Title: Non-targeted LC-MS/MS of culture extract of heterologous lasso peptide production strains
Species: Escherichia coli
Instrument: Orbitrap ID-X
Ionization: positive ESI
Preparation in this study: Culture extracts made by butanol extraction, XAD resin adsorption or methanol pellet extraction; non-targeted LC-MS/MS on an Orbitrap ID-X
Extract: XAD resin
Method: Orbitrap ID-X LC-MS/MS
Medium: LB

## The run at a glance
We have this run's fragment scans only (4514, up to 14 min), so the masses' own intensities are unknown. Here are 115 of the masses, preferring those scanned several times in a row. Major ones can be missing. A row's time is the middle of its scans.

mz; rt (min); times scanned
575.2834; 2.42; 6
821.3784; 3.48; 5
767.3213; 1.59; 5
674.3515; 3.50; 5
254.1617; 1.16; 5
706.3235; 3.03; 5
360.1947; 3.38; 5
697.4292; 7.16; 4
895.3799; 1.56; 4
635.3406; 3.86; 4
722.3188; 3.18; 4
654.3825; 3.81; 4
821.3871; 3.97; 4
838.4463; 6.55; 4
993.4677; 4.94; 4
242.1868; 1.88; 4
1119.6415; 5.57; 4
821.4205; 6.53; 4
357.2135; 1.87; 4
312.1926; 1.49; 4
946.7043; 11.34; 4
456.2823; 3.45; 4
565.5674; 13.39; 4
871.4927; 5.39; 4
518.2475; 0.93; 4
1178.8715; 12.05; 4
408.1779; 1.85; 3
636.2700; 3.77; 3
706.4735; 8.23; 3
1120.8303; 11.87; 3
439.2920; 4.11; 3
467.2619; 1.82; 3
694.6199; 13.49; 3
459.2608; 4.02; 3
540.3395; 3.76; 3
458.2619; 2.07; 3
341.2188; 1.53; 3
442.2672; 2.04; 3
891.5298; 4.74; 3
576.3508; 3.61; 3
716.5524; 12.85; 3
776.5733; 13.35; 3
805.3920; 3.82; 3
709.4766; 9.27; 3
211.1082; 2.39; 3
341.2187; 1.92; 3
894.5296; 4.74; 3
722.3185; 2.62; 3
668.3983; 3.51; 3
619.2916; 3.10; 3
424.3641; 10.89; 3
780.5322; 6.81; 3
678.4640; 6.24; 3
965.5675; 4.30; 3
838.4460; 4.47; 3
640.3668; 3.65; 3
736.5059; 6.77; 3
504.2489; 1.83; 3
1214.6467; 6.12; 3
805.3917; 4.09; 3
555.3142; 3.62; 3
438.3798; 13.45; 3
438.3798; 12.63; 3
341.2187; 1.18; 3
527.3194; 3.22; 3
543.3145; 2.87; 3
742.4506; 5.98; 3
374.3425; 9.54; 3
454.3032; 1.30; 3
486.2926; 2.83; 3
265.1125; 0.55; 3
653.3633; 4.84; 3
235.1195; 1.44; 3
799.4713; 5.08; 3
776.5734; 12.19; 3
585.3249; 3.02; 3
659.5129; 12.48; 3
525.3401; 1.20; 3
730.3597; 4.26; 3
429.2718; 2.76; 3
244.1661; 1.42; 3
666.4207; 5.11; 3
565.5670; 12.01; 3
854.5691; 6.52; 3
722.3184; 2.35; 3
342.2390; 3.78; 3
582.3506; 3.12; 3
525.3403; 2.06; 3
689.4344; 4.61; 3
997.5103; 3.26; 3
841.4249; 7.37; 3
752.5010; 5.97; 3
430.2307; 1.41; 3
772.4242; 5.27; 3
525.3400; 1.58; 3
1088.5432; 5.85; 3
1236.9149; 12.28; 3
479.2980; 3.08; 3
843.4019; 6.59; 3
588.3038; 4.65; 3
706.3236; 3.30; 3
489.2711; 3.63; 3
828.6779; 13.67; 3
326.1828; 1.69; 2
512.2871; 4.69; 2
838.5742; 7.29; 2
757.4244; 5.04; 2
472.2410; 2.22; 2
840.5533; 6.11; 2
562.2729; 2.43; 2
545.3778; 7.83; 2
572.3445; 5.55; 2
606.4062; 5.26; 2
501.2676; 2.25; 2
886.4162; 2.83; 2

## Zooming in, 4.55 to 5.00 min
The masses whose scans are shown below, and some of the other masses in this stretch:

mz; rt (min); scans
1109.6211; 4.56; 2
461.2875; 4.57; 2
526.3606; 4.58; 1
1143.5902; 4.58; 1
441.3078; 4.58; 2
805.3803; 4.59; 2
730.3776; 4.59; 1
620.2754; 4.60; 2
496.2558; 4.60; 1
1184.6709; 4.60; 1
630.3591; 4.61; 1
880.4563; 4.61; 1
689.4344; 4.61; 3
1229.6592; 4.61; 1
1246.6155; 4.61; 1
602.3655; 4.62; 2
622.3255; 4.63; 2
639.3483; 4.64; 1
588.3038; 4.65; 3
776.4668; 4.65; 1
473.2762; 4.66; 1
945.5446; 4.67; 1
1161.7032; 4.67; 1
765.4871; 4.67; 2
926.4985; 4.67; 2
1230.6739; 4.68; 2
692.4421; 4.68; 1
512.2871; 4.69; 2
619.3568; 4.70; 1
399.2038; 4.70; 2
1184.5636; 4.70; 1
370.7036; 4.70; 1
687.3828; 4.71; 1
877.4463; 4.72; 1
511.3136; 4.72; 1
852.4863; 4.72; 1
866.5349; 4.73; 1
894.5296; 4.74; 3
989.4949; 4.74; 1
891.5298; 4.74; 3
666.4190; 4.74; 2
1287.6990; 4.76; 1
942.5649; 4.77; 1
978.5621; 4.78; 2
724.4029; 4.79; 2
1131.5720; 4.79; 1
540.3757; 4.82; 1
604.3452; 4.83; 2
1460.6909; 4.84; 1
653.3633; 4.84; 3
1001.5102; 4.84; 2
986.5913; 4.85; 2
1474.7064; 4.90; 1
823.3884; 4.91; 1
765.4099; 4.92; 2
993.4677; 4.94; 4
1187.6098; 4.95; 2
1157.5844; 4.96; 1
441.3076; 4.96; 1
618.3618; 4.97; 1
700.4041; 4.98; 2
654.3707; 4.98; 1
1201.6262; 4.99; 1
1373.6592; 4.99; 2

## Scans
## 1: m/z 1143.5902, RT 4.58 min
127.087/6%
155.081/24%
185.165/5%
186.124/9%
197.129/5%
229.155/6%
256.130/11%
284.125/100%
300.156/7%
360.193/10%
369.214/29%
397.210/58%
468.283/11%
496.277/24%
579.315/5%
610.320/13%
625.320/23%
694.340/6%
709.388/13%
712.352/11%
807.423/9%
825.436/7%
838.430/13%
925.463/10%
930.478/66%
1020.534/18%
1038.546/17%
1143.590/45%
By mass alone: 155.081 C7H11N2O2+, 127.087 C6H11N2O+. Formula: undetermined. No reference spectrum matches.

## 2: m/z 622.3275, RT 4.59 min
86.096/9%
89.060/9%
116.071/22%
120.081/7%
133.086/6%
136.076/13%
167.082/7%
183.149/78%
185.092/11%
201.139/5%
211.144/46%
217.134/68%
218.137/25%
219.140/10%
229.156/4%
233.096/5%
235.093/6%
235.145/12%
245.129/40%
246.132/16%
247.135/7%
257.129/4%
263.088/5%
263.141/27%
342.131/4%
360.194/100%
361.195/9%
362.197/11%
Tentatively CC(C)C(NC(=O)C(N)Cc1ccc(O)cc1)C(=O)N1CCCC1C(=O)NC(Cc1ccccc1)C(=O)N1CCCC1C(=O)O or a related isomer (C33H43N5O7, [M+H]+).
Annotated peaks: 342.131 C14H20N3O7+; 263.141 C17H17N3+•; 263.088 C9H15N2O7+; 257.129 C15H17N2O2+; 245.129 C14H17N2O2+; 235.145 C13H19N2O2+; 235.093 C8H15N2O6+; 233.096 C17H13O+; 229.156 C11H21N2O3+; 217.134 C13H17N2O+; 211.144 C11H19N2O2+; 201.139 C13H17N2+; 185.092 C8H13N2O3+; 183.149 C10H19N2O+; 167.082 C8H11N2O2+; 136.076 C8H10NO+; 120.081 C8H10N+; 116.071 C5H10NO2+; 86.096 C5H12N+
Candidates for C33H43N5O7 [M+H]+, with the chance of each: 0.41 CC(C)C(NC(=O)C(N)Cc1ccc(O)cc1)C(=O)N1CCCC1C(=O)NC(Cc1ccccc1)C(=O)N1CCCC1C(=O)O; 0.08 CC(C)C(N)C(=O)NC(Cc1ccc(O)cc1)C(=O)N1CCCC1C(=O)NC(Cc1ccccc1)C(=O)N1CCCC1C(=O)O (in silico); 0.51 none of these

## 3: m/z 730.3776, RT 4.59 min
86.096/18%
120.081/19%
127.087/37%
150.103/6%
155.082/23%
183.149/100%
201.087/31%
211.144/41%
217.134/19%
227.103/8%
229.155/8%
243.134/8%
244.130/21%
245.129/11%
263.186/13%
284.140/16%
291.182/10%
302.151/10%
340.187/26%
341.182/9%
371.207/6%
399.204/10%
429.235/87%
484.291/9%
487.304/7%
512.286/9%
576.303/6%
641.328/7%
By mass alone: 155.082 C7H11N2O2+, 150.103 C8H12N3+, 127.087 C6H11N2O+, 120.081 C8H10N+, 86.096 C5H12N+. Commonly read as 120.081 (phenylalanine immonium), 86.096 (leucine or isoleucine immonium), though other structures fit. Formula: undetermined. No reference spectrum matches.

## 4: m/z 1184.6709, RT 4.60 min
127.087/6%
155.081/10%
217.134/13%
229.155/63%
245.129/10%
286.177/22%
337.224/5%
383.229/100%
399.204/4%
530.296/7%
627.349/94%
By mass alone: 155.081 C7H11N2O2+, 127.087 C6H11N2O+. Formula: undetermined. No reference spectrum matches.

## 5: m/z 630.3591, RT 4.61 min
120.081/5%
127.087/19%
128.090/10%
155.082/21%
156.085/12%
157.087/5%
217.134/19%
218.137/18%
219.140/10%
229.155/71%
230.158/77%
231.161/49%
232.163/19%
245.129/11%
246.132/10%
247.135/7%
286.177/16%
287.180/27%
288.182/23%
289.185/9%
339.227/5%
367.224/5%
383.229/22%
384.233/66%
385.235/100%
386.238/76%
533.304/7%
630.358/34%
By mass alone: 155.082 C7H11N2O2+, 127.087 C6H11N2O+. Formula: undetermined. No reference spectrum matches.

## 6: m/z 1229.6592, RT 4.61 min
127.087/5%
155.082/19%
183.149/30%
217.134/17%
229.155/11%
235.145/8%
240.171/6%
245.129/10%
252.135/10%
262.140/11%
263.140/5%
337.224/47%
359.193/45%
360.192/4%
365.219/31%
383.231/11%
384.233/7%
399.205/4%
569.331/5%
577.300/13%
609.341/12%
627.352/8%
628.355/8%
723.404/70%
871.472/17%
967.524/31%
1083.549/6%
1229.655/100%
By mass alone: 155.082 C7H11N2O2+, 127.087 C6H11N2O+. Formula: undetermined. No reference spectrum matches.

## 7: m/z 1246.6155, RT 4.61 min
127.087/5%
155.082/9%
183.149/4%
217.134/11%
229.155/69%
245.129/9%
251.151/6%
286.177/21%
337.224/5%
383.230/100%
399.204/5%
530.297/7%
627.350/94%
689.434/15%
By mass alone: 155.082 C7H11N2O2+, 127.087 C6H11N2O+. Formula: undetermined. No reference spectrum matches.

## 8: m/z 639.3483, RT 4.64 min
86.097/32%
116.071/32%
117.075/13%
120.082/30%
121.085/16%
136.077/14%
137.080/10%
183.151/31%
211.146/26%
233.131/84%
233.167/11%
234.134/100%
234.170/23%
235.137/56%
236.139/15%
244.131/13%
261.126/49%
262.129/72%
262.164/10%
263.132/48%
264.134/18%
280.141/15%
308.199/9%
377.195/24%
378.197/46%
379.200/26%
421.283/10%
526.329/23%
By mass alone: 86.097 C5H12N+. Commonly read as 86.097 (leucine or isoleucine immonium), though other structures fit. Formula: undetermined. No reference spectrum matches.

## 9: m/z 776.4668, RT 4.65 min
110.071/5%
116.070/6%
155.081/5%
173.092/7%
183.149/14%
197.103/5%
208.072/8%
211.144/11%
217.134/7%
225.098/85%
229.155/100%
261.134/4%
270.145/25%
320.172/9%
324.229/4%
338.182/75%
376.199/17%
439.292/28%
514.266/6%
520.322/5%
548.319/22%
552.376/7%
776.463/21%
By mass alone: 173.092 C7H13N2O3+, 116.070 C5H10NO2+. Formula: undetermined. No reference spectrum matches.

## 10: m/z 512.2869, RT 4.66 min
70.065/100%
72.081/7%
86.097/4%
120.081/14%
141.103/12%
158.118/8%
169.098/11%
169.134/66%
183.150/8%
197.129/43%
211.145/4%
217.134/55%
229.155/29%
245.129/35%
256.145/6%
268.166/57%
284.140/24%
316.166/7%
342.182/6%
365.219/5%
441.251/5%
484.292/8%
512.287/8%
C27H38N5O5+; most likely C27H37N5O5 as [M+H]+. No structure assigned. Class: Carboxylic acids and derivatives.
Annotated peaks: 512.287 C27H38N5O5+ (precursor); 484.292 C26H38N5O4+ (CO lost); 441.251 C24H33N4O4+ (C3H5NO lost); 365.219 C18H29N4O4+; 342.182 C19H24N3O3+; 316.166 C17H22N3O3+; 284.140 C16H18N3O2+; 268.166 C13H22N3O3+; 256.145 C15H18N3O+; 245.129 C14H17N2O2+; 229.155 C11H21N2O3+; 217.134 C13H17N2O+; 211.145 C11H19N2O2+; 197.129 C10H17N2O2+; 183.150 C10H19N2O+; 169.134 C9H17N2O+; 169.098 C8H13N2O2+; 158.118 C8H16NO2+; 141.103 C7H13N2O+; 120.081 C8H10N+; 86.097 C5H12N+; 72.081 C4H10N+; 70.065 C4H8N+
Candidates for C27H37N5O5 [M+H]+, with the chance of each: 0.15 CC1NC(=O)C(C(C)C)NC(=O)C2CCCN2C(=O)C(Cc2ccccc2)NC(=O)C2CCCN2C1=O (in silico); 0.85 none of these

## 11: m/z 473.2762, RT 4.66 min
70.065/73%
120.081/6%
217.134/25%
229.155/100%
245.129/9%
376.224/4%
C25H37N4O5+; most likely C25H36N4O5 as [M+H]+. No structure assigned. Class: Polypeptides.
Annotated peaks: 376.224 C20H30N3O4+ (C5H7NO lost); 245.129 C14H17N2O2+; 229.155 C11H21N2O3+; 217.134 C13H17N2O+; 120.081 C8H10N+; 70.065 C4H8N+
Candidates for C25H36N4O5 [M+H]+, with the chance of each: 0.16 CCC(C)C(NC(=O)C1CCCN1C(=O)C(Cc1ccccc1)NC(=O)C1CCCN1)C(=O)O (in silico); 0.05 CC(C)CC(NC(=O)C1CCCN1C(=O)C(Cc1ccccc1)NC(=O)C1CCCN1)C(=O)O (in silico); 0.79 none of these

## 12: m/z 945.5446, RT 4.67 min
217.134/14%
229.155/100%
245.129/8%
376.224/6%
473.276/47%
Ion formula C50H73N8O10+; adduct and structure open. Class: Polypeptides.
Annotated peaks: 245.129 C14H17N2O2+; 229.155 C11H21N2O3+; 217.134 C13H17N2O+
Candidates for C25H36N4O5 [2M+H]+, with the chance of each: 0.10 CCC(C)C(NC(=O)C1CCCN1C(=O)C(Cc1ccccc1)NC(=O)C1CCCN1)C(=O)O (in silico); 0.08 CC(C)CC(NC(=O)C1CCCN1C(=O)C(Cc1ccccc1)NC(=O)C1CCCN1)C(=O)O (in silico); 0.82 none of these

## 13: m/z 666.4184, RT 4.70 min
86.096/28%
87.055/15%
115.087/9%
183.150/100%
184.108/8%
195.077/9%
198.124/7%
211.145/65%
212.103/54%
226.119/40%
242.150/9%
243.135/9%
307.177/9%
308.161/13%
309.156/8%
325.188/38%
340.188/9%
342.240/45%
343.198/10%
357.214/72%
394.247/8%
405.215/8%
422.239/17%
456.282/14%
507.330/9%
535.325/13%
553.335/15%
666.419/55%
C32H56N7O8+; most likely C32H55N7O8 as [M+H]+. No structure assigned.
Annotated peaks: 666.419 C32H56N7O8+ (precursor); 553.335 C26H45N6O7+; 456.282 C21H38N5O6+; 422.239 C20H32N5O5+; 357.214 C16H29N4O5+; 343.198 C15H27N4O5+; 325.188 C15H25N4O4+; 309.156 C14H21N4O4+; 307.177 C15H23N4O3+; 242.150 C11H20N3O3+; 226.119 C10H16N3O3+; 212.103 C9H14N3O3+; 211.145 C11H19N2O2+; 198.124 C9H16N3O2+; 195.077 C9H11N2O3+; 184.108 C8H14N3O2+; 183.150 C10H19N2O+; 115.087 C5H11N2O+; 87.055 C3H7N2O+; 86.096 C5H12N+

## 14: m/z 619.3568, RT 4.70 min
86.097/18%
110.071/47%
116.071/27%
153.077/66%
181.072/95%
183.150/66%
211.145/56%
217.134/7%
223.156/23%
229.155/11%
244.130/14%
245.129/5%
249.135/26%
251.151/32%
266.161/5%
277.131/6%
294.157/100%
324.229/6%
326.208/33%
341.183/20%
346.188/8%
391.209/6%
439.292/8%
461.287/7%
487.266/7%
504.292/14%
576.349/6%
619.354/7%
C29H47N8O7+; most likely C29H46N8O7 as [M+H]+. No structure assigned.
Annotated peaks: 619.354 C29H47N8O7+ (precursor); 576.349 C28H46N7O6+ (HNCO lost); 504.292 C24H38N7O5+; 487.266 C24H35N6O5+; 461.287 C23H37N6O4+; 391.209 C18H27N6O4+; 346.188 C17H24N5O3+; 324.229 C17H30N3O3+; 294.157 C13H20N5O3+; 277.131 C13H17N4O3+; 266.161 C12H20N5O2+; 251.151 C12H19N4O2+; 249.135 C12H17N4O2+; 245.129 C14H17N2O2+; 229.155 C11H21N2O3+; 223.156 C11H19N4O+; 217.134 C13H17N2O+; 211.145 C11H19N2O2+; 183.150 C10H19N2O+; 181.072 C7H9N4O2+; 153.077 C6H9N4O+; 116.071 C5H10NO2+; 110.071 C5H8N3+; 86.097 C5H12N+

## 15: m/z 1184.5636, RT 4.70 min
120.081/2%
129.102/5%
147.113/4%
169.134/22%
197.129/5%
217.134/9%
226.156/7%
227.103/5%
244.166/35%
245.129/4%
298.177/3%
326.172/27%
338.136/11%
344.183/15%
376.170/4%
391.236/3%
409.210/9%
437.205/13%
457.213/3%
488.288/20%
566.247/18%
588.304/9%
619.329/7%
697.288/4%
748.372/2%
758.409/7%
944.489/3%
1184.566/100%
By mass alone: 169.134 C9H17N2O+, 147.113 C6H15N2O2+, 129.102 C6H13N2O+, 120.081 C8H10N+. Formula: undetermined. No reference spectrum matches.

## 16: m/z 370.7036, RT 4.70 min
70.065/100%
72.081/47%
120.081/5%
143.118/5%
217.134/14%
By mass alone: 143.118 C7H15N2O+, 72.081 C4H10N+, 70.065 C4H8N+. Commonly read as 70.065 (proline immonium), though other structures fit. Formula: undetermined. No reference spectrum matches.

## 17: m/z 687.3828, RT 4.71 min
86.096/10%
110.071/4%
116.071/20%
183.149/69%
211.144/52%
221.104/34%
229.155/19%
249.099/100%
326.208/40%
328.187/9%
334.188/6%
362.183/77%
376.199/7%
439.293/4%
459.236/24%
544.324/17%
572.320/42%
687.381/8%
C33H51N8O8+; most likely C33H50N8O8 as [M+H]+. No structure assigned. Class: Polypeptides.
Annotated peaks: 687.381 C33H51N8O8+ (precursor); 544.324 C27H42N7O5+; 459.236 C22H31N6O5+; 376.199 C18H26N5O4+; 249.099 C11H13N4O3+; 229.155 C11H21N2O3+; 221.104 C10H13N4O2+; 211.144 C11H19N2O2+; 183.149 C10H19N2O+; 116.071 C5H10NO2+; 110.071 C5H8N3+; 86.096 C5H12N+
Candidates for C33H50N8O8 [M+H]+, with the chance of each: 0.07 CC(C)CC(NC(=O)C1CCCN1C(=O)C(CC(C)C)NC(=O)C(Cc1cnc[nH]1)NC(=O)C1CCC(=O)N1)C(=O)N1CCCC1C(=O)O (in silico); 0.05 CCC(C)C(NC(=O)C1CCCN1C(=O)C(CC(C)C)NC(=O)C(Cc1cnc[nH]1)NC(=O)C1CCC(=O)N1)C(=O)N1CCCC1C(=O)O (in silico); 0.88 none of these

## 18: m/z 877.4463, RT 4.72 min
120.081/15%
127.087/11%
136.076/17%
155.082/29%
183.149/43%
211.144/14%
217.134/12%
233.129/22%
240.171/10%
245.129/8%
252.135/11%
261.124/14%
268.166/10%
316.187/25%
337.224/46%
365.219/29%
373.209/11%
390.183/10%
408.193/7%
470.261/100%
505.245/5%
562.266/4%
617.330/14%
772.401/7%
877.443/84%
C44H61N8O11+; most likely C44H60N8O11 as [M+H]+. No structure assigned.
Annotated peaks: 877.443 C44H61N8O11+ (precursor); 337.224 C17H29N4O3+; 268.166 C13H22N3O3+; 261.124 C14H17N2O3+; 252.135 C12H18N3O3+; 245.129 C14H17N2O2+; 240.171 C12H22N3O2+; 233.129 C13H17N2O2+; 217.134 C13H17N2O+; 211.144 C11H19N2O2+; 183.149 C10H19N2O+; 155.082 C7H11N2O2+; 136.076 C8H10NO+; 127.087 C6H11N2O+; 120.081 C8H10N+

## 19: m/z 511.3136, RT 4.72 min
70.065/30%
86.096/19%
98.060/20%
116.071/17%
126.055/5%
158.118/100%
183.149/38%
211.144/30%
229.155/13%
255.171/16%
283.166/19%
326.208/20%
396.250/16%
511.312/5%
By mass alone: 158.118 C8H16NO2+, 126.055 C6H8NO2+, 116.071 C5H10NO2+, 98.060 C5H8NO+, 86.096 C5H12N+, 70.065 C4H8N+. Commonly read as 86.096 (leucine or isoleucine immonium), 70.065 (proline immonium), though other structures fit. Formula candidates: C25H43N4O7+, score 0.29. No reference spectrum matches.

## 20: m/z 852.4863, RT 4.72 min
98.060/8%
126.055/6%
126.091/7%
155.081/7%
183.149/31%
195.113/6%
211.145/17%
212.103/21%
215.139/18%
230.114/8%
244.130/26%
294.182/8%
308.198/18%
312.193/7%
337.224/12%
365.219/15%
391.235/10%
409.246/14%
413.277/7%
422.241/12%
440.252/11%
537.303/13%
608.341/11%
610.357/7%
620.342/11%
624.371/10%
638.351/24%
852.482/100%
Tentative composition C39H66N9O12+.
Annotated peaks: 852.482 C39H66N9O12+ (precursor); 337.224 C17H29N4O3+; 308.198 C16H26N3O3+; 294.182 C15H24N3O3+; 215.139 C10H19N2O3+; 212.103 C9H14N3O3+; 211.145 C11H19N2O2+; 195.113 C10H15N2O2+; 183.149 C10H19N2O+; 155.081 C7H11N2O2+; 126.091 C7H12NO+; 126.055 C6H8NO2+; 98.060 C5H8NO+

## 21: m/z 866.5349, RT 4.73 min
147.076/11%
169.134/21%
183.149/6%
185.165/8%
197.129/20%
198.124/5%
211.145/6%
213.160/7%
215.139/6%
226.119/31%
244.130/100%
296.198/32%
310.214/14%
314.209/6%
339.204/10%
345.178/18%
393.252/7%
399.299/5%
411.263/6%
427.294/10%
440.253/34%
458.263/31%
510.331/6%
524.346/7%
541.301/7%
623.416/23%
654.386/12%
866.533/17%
By mass alone: 169.134 C9H17N2O+, 147.076 C5H11N2O3+. Formula: undetermined. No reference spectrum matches.

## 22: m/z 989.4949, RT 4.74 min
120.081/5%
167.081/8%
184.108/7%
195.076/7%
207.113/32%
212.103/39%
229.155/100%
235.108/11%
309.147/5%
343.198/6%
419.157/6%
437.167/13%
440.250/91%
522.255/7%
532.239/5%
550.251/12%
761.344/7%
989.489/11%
C45H69N10O15+; most likely C45H68N10O15 as [M+H]+. No structure assigned.
Annotated peaks: 989.489 C45H69N10O15+ (precursor); 309.147 C16H17N6O+; 235.108 C12H15N2O3+; 229.155 C11H21N2O3+; 212.103 C9H14N3O3+; 207.113 C11H15N2O2+; 195.076 C9H11N2O3+; 184.108 C8H14N3O2+; 167.081 C8H11N2O2+; 120.081 C8H10N+

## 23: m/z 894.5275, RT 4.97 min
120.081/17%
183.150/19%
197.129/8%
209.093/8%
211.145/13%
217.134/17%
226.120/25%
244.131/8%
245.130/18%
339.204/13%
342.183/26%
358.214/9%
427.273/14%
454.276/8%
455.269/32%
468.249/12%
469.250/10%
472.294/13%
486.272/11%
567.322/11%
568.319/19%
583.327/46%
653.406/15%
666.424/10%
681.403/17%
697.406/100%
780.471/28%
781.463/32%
By mass alone: 120.081 C8H10N+. Commonly read as 120.081 (phenylalanine immonium), though other structures fit. Formula: undetermined. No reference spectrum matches.

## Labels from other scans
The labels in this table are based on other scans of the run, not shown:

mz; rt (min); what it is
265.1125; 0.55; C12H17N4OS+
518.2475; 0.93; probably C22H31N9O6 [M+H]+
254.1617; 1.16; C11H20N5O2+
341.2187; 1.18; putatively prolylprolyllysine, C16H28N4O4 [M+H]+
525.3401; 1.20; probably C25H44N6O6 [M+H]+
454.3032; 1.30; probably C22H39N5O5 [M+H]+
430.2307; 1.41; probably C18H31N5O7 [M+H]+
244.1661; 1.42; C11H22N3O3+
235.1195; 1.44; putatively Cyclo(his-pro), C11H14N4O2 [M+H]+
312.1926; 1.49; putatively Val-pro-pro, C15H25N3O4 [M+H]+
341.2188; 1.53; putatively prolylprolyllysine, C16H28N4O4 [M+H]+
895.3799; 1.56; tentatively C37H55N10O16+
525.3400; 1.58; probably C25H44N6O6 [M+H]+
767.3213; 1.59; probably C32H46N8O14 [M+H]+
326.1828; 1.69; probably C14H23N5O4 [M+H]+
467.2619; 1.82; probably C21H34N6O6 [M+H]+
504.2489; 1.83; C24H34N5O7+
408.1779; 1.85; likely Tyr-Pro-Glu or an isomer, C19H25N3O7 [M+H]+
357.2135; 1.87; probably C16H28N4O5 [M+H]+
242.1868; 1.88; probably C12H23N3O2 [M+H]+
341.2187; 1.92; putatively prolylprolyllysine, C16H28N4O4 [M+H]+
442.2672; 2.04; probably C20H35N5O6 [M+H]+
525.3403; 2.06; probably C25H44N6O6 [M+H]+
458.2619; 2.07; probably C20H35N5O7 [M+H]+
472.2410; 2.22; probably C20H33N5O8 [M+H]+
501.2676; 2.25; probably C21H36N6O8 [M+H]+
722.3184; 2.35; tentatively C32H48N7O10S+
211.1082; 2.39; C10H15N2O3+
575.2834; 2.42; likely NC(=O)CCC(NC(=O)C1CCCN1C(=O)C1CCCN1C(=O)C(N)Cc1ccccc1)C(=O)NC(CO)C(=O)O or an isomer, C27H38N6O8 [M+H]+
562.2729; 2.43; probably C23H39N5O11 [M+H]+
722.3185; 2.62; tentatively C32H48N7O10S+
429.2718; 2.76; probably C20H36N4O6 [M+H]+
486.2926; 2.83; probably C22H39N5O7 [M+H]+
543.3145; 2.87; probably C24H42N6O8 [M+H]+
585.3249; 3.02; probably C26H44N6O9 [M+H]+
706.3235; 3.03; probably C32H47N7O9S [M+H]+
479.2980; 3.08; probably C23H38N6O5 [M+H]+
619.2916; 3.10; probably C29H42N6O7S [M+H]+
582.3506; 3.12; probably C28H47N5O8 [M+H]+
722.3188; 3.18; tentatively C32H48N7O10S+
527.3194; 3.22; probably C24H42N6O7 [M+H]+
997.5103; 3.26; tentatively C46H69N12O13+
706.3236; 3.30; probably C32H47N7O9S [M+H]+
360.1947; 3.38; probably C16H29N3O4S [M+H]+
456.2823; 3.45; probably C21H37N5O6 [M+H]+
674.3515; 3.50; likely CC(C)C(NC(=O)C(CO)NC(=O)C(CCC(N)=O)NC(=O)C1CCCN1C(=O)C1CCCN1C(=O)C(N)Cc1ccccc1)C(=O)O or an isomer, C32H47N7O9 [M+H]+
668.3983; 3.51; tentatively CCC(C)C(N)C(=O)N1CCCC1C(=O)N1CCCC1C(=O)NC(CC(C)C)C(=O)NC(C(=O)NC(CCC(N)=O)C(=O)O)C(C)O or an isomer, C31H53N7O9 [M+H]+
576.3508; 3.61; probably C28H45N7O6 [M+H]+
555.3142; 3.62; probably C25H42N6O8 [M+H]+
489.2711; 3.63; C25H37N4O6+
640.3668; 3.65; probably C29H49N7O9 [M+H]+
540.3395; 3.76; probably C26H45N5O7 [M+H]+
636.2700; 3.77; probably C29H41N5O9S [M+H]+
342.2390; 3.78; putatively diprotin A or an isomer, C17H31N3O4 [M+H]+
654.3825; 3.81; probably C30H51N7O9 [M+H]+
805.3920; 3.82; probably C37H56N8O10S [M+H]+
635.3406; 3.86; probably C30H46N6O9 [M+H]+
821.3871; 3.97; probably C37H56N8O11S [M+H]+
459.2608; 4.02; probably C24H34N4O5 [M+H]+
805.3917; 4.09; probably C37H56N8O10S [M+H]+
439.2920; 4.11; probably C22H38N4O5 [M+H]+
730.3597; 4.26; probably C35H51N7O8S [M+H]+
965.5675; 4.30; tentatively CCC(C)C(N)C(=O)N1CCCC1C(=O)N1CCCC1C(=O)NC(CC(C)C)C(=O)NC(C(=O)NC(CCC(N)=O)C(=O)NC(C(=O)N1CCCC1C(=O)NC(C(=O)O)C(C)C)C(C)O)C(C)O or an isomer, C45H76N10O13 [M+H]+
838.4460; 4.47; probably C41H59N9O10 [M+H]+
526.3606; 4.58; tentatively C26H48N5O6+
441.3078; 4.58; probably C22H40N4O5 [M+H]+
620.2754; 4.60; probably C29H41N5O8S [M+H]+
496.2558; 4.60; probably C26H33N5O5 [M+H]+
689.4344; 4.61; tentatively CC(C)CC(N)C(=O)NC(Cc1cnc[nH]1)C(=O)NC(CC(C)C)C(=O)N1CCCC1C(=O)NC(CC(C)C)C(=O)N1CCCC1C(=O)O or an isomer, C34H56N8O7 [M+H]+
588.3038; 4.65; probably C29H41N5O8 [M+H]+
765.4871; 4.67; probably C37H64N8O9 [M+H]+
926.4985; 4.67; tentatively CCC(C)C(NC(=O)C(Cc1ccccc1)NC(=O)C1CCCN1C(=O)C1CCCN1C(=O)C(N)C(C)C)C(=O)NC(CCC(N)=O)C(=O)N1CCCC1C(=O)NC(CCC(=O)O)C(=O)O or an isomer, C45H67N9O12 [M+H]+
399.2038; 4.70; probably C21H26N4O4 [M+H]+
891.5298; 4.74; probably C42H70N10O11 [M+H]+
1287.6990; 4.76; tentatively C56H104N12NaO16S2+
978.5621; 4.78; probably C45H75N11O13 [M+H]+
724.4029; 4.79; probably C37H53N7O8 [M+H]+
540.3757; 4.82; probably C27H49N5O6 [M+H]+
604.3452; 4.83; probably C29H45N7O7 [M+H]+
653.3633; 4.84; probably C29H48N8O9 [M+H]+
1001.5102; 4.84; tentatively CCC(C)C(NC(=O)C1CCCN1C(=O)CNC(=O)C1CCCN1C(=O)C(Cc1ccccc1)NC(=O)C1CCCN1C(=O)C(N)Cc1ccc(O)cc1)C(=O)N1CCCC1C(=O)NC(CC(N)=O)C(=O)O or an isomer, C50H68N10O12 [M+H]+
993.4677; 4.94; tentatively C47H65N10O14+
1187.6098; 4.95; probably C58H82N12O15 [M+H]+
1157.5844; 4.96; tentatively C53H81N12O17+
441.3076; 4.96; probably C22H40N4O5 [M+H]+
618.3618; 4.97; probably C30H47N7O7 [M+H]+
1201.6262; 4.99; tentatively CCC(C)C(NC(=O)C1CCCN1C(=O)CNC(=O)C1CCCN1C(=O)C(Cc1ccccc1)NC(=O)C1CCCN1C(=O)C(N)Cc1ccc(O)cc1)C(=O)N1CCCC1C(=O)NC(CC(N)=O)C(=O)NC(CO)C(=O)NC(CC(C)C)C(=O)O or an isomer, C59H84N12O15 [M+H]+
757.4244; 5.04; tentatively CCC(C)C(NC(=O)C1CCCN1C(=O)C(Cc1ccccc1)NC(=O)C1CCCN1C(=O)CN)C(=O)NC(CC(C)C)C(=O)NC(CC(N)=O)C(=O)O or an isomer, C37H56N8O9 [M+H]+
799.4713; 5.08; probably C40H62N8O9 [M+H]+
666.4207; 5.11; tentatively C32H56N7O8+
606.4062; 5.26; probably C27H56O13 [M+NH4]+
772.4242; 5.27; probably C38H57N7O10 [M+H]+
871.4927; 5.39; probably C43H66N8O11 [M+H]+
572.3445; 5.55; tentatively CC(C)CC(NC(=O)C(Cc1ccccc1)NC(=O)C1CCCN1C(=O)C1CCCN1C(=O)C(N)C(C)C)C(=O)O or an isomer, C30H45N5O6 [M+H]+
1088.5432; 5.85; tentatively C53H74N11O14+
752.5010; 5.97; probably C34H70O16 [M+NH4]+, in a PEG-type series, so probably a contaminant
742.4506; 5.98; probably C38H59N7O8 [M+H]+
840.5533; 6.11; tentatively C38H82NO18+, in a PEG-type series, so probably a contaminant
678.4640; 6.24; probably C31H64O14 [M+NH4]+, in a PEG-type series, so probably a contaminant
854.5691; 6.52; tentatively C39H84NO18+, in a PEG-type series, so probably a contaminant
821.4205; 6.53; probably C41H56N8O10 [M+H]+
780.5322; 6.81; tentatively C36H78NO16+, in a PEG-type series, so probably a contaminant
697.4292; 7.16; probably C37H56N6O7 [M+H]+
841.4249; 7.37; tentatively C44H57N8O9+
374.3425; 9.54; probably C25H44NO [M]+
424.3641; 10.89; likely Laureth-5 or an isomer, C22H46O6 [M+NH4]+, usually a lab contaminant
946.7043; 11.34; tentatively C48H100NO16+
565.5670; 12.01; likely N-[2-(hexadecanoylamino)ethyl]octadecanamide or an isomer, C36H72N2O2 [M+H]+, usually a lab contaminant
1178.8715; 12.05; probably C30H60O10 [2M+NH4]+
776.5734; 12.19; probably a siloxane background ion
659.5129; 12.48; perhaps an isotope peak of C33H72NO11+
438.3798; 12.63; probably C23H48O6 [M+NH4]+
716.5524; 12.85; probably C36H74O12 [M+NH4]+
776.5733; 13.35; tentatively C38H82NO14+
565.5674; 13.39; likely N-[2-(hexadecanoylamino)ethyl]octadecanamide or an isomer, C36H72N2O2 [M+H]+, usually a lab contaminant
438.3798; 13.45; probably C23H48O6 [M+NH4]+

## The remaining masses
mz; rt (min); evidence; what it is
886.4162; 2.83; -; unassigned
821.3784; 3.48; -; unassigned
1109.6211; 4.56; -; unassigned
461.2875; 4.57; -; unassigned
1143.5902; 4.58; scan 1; unassigned
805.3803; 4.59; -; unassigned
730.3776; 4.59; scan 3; unassigned
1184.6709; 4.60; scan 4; unassigned
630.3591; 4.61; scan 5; unassigned
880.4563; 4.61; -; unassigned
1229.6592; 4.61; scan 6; unassigned
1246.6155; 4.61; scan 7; unassigned
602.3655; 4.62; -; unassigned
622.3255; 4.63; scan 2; tentatively CC(C)C(NC(=O)C(N)Cc1ccc(O)cc1)C(=O)N1CCCC1C(=O)NC(Cc1ccccc1)C(=O)N1CCCC1C(=O)O or an isomer, C33H43N5O7 [M+H]+
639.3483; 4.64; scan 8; unassigned
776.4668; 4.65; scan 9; unassigned
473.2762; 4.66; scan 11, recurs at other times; probably C25H36N4O5 [M+H]+ (perhaps background, or a peak's tail)
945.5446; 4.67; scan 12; C50H73N8O10+
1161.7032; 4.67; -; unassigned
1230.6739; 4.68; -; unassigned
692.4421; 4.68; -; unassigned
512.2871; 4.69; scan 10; probably C27H37N5O5 [M+H]+
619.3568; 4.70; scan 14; probably C29H46N8O7 [M+H]+
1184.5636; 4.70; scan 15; unassigned
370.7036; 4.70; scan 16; unassigned
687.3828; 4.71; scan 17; probably C33H50N8O8 [M+H]+
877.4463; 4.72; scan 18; probably C44H60N8O11 [M+H]+
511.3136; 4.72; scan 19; unassigned
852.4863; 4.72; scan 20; tentatively C39H66N9O12+
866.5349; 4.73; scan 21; unassigned
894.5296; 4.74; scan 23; unassigned
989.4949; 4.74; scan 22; probably C45H68N10O15 [M+H]+
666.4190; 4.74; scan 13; probably C32H55N7O8 [M+H]+
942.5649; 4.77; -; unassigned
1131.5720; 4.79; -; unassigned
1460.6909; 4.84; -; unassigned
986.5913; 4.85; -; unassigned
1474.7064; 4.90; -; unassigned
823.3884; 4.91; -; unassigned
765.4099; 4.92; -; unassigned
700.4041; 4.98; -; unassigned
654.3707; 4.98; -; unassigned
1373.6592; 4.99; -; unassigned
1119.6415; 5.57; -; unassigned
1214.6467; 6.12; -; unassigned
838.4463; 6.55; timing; probably [M+NH4]+ of the molecule that gives 821.4205 (C41H56N8O10)
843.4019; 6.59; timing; probably [M+Na]+ of the molecule that gives 821.4205 (C41H56N8O10)
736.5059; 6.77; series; probably an ethoxylated polymer, in a series with steps of C2H4O
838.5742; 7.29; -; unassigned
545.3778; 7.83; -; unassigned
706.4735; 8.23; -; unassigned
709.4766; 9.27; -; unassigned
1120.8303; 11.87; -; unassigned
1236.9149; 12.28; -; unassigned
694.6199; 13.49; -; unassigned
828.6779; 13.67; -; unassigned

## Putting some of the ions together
- At 6.53 min, 3 masses probably come from one molecule, C41H56N8O10: 821.4205 [M+H]+, 843.4019 [M+Na]+ and 838.4463 [M+NH4]+.